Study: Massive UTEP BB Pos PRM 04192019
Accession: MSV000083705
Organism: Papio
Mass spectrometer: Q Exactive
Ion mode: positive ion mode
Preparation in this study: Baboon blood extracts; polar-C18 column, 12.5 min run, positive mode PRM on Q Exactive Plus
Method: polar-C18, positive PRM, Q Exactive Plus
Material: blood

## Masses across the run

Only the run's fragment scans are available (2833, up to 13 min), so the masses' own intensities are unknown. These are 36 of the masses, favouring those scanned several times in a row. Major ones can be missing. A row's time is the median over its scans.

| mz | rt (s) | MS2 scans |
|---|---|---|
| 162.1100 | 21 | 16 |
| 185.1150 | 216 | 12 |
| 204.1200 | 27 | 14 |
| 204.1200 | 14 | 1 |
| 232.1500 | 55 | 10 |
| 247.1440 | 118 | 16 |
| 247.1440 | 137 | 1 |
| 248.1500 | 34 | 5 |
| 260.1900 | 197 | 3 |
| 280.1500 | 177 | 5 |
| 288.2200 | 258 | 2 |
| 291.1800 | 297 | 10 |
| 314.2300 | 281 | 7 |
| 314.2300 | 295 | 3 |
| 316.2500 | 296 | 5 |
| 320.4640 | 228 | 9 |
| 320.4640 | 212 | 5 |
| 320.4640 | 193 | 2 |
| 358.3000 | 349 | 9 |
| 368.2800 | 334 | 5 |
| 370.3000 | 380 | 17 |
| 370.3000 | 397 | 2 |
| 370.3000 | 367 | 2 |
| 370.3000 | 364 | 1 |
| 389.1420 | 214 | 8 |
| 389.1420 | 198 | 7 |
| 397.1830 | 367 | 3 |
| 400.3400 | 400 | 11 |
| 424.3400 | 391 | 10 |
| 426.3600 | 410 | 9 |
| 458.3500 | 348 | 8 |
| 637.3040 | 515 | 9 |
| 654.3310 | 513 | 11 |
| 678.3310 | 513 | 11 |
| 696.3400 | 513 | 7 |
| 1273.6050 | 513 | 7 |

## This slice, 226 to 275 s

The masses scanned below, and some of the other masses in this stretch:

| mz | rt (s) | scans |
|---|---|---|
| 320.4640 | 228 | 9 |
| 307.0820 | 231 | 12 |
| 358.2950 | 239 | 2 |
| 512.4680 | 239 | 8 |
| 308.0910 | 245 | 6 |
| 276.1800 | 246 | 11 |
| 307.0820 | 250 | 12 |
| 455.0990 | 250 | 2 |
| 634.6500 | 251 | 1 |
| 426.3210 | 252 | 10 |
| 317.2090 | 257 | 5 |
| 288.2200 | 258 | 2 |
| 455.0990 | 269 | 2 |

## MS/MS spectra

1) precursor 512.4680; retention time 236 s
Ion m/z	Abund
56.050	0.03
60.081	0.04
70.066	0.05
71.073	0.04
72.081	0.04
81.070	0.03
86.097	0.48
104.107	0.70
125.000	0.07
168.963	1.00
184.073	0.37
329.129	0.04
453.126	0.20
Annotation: Low-mass fragments fit 104.107 C5H14NO+, 86.097 C5H12N+. Commonly read as 104.107 (choline), though other structures fit.

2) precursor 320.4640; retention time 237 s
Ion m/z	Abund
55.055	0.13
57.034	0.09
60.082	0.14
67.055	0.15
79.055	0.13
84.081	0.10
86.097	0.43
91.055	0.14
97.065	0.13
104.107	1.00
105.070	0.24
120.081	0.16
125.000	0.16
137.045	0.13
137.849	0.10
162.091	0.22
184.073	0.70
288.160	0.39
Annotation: Low-mass fragments fit 120.081 C8H10N+, 104.107 C5H14NO+, 91.055 C7H7+, 86.097 C5H12N+, 84.081 C5H10N+, 79.055 C6H7+, 67.055 C5H7+, 60.082 C3H10N+, 57.034 C3H5O+, 55.055 C4H7+. Commonly read as 120.081 (phenylalanine immonium), 104.107 (choline), though other structures fit.

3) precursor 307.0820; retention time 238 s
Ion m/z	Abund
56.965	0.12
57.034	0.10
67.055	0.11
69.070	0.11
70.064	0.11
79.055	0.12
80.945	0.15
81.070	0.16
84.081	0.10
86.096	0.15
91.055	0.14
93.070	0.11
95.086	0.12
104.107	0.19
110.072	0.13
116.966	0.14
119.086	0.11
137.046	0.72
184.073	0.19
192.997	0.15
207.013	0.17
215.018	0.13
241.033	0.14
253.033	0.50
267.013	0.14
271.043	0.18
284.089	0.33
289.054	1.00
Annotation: Best ion formula, uncertain: C16H11N4O3+. The call may need more than this one scan.

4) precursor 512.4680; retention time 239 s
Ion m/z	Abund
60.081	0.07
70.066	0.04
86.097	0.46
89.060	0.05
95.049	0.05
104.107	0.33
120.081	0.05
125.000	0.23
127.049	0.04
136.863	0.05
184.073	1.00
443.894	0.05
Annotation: Low-mass fragments fit 104.107 C5H14NO+, 86.097 C5H12N+, 60.081 C3H10N+. Commonly read as 104.107 (choline), though other structures fit.

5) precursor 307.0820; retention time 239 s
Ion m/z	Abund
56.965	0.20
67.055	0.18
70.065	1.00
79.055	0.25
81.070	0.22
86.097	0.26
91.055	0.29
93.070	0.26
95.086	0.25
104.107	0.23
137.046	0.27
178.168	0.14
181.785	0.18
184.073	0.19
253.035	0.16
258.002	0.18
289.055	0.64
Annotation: Low-mass fragments fit 104.107 C5H14NO+, 95.086 C7H11+, 93.070 C7H9+, 91.055 C7H7+, 86.097 C5H12N+, 81.070 C6H9+, 79.055 C6H7+, 70.065 C4H8N+, 67.055 C5H7+. Commonly read as 104.107 (choline), 91.055 (benzyl or tropylium), 70.065 (proline immonium), though other structures fit.

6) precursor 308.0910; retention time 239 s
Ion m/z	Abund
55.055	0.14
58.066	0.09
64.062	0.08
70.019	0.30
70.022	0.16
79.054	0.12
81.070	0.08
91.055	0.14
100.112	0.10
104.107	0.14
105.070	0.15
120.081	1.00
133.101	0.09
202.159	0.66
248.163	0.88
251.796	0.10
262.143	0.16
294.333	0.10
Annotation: Low-mass fragments fit 120.081 C8H10N+, 104.107 C5H14NO+, 100.112 C6H14N+, 91.055 C7H7+, 81.070 C6H9+, 79.054 C6H7+, 58.066 C3H8N+, 55.055 C4H7+. Commonly read as 120.081 (phenylalanine immonium), though other structures fit.

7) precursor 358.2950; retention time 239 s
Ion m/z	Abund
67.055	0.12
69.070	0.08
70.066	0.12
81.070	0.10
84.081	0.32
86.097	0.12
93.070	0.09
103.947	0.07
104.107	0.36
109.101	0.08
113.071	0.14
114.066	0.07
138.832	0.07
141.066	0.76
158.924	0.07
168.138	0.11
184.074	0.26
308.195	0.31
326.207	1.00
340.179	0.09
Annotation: Best ion formula, uncertain: C20H40NO4+. A better scan would help confirm this.

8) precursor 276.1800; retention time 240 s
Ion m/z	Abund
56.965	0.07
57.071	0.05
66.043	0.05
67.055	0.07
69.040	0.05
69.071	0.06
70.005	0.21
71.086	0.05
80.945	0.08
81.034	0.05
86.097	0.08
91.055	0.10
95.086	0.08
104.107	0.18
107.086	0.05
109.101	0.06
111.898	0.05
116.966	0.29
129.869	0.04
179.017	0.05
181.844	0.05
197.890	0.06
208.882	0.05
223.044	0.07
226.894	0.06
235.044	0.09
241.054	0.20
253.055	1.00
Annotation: Best ion formula, uncertain: C13H26NO5+. The call may need more than this one scan. Some main peaks are unassigned, so the spectrum may be mixed.

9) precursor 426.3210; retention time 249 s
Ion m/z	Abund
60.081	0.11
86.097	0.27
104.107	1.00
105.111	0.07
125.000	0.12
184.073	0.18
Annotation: Tentative formulas, best first: C24H44NO5+, score 0.58. Low-mass fragments fit 104.107 C5H14NO+, 86.097 C5H12N+, 60.081 C3H10N+. Commonly read as 104.107 (choline), though other structures fit.

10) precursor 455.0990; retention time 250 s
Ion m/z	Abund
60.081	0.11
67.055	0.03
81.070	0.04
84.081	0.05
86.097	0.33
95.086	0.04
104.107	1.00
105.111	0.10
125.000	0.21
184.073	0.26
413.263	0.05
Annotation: Low-mass fragments fit 104.107 C5H14NO+, 86.097 C5H12N+, 60.081 C3H10N+. Commonly read as 104.107 (choline), though other structures fit.

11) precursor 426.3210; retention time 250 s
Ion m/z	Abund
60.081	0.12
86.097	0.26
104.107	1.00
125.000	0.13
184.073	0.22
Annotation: Low-mass fragments fit 104.107 C5H14NO+, 86.097 C5H12N+, 60.081 C3H10N+. Commonly read as 104.107 (choline), though other structures fit.

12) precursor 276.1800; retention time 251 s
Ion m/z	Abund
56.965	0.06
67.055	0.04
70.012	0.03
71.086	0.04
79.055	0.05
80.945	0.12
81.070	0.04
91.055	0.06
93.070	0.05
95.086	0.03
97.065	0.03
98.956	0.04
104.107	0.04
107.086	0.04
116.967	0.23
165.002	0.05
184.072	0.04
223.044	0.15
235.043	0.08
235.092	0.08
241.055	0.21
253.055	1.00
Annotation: Low-mass fragments fit 93.070 C7H9+, 91.055 C7H7+, 79.055 C6H7+.

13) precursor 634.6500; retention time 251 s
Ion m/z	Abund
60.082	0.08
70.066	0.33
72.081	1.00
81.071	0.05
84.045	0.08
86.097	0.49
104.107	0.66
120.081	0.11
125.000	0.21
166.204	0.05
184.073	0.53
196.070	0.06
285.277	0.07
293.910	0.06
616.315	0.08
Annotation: Low-mass fragments fit 120.081 C8H10N+, 104.107 C5H14NO+, 86.097 C5H12N+, 84.045 C4H6NO+, 81.071 C6H9+, 72.081 C4H10N+, 70.066 C4H8N+, 60.082 C3H10N+. Commonly read as 104.107 (choline), 70.066 (proline immonium), though other structures fit.

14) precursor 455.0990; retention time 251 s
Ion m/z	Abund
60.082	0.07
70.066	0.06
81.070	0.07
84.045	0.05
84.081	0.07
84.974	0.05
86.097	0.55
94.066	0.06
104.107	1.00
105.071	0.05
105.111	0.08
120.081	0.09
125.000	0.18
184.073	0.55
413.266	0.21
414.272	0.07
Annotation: Low-mass fragments fit 105.071 C8H9+, 104.107 C5H14NO+, 94.066 C6H8N+, 86.097 C5H12N+, 84.081 C5H10N+, 84.045 C4H6NO+, 81.070 C6H9+, 70.066 C4H8N+, 60.082 C3H10N+. Commonly read as 104.107 (choline), though other structures fit.

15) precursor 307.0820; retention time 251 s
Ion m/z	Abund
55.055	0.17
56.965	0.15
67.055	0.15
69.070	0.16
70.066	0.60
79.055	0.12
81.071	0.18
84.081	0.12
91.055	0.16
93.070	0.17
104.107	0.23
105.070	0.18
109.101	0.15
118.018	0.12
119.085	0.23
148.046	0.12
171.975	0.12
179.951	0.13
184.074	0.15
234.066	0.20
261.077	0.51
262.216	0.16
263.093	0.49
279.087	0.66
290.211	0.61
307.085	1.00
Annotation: Neutral losses: CO to 279.087, CO2 to 263.093, CH2O2 to 261.077. Low-mass fragments fit 109.101 C8H13+, 105.070 C8H9+, 104.107 C5H14NO+, 93.070 C7H9+, 91.055 C7H7+, 84.081 C5H10N+, 81.071 C6H9+, 79.055 C6H7+, 70.066 C4H8N+, 69.070 C5H9+, 67.055 C5H7+, 55.055 C4H7+. Commonly read as 104.107 (choline), 91.055 (benzyl or tropylium), 84.081 (lysine or pipecolate immonium), though other structures fit.

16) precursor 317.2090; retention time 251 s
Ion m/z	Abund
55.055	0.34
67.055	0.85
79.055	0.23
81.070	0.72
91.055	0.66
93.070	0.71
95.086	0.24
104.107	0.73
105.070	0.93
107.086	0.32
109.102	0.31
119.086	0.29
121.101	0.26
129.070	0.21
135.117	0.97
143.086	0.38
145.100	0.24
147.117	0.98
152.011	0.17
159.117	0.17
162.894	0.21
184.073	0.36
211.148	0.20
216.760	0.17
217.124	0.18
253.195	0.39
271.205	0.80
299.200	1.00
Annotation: Neutral losses: H2O to 299.200, CH2O2 to 271.205, CH2O2 + H2O to 253.195. Low-mass fragments fit 143.086 C11H11+, 135.117 C10H15+, 129.070 C10H9+, 119.086 C9H11+, 109.102 C8H13+, 107.086 C8H11+, 105.070 C8H9+, 104.107 C5H14NO+, 95.086 C7H11+, 93.070 C7H9+, 91.055 C7H7+, 81.070 C6H9+, 79.055 C6H7+, 67.055 C5H7+, 55.055 C4H7+. Commonly read as 104.107 (choline), 91.055 (benzyl or tropylium), though other structures fit.

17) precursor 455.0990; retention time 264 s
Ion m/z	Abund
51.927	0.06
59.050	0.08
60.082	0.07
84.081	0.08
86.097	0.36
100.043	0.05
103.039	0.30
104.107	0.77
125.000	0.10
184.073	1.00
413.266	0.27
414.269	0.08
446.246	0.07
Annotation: Tentative formulas, best first: C17H20N4O9P+, score 0.10. Low-mass fragments fit 104.107 C5H14NO+, 103.039 C4H7O3+, 86.097 C5H12N+, 84.081 C5H10N+, 60.082 C3H10N+, 59.050 C3H7O+. Commonly read as 104.107 (choline), though other structures fit.

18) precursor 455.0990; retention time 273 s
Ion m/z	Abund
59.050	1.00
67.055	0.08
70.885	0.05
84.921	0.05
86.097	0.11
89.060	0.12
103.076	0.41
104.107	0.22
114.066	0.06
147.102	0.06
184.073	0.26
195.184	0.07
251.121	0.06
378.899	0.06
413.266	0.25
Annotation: Tentative formulas, best first: C17H20N4O9P+, score 0.09. Low-mass fragments fit 104.107 C5H14NO+, 89.060 C4H9O2+, 86.097 C5H12N+, 67.055 C5H7+, 59.050 C3H7O+. Commonly read as 104.107 (choline), though other structures fit.

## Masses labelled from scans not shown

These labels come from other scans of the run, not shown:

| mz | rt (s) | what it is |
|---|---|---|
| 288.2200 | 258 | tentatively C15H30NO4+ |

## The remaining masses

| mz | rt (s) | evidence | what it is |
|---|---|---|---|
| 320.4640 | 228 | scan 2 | unassigned |
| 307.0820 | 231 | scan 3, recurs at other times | tentatively C16H11N4O3+ (perhaps background, or a peak's tail) |
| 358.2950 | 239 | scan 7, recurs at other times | tentatively C20H40NO4+ (perhaps background, or a peak's tail) |
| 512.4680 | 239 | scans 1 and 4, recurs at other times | unassigned (perhaps background, or a peak's tail) |
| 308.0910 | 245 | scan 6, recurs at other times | unassigned (perhaps background, or a peak's tail) |
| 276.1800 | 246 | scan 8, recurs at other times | tentatively C13H26NO5+ (the spectrum may be mixed) (perhaps background, or a peak's tail) |
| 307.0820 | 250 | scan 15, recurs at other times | unassigned (perhaps background, or a peak's tail) |
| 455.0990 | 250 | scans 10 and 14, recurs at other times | unassigned (perhaps background, or a peak's tail) |
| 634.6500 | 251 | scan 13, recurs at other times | unassigned (perhaps background, or a peak's tail) |
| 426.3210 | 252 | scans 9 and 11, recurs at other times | unassigned (perhaps background, or a peak's tail) |
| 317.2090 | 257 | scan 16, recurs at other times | unassigned (perhaps background, or a peak's tail) |
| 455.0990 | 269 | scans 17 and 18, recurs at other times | unassigned (perhaps background, or a peak's tail) |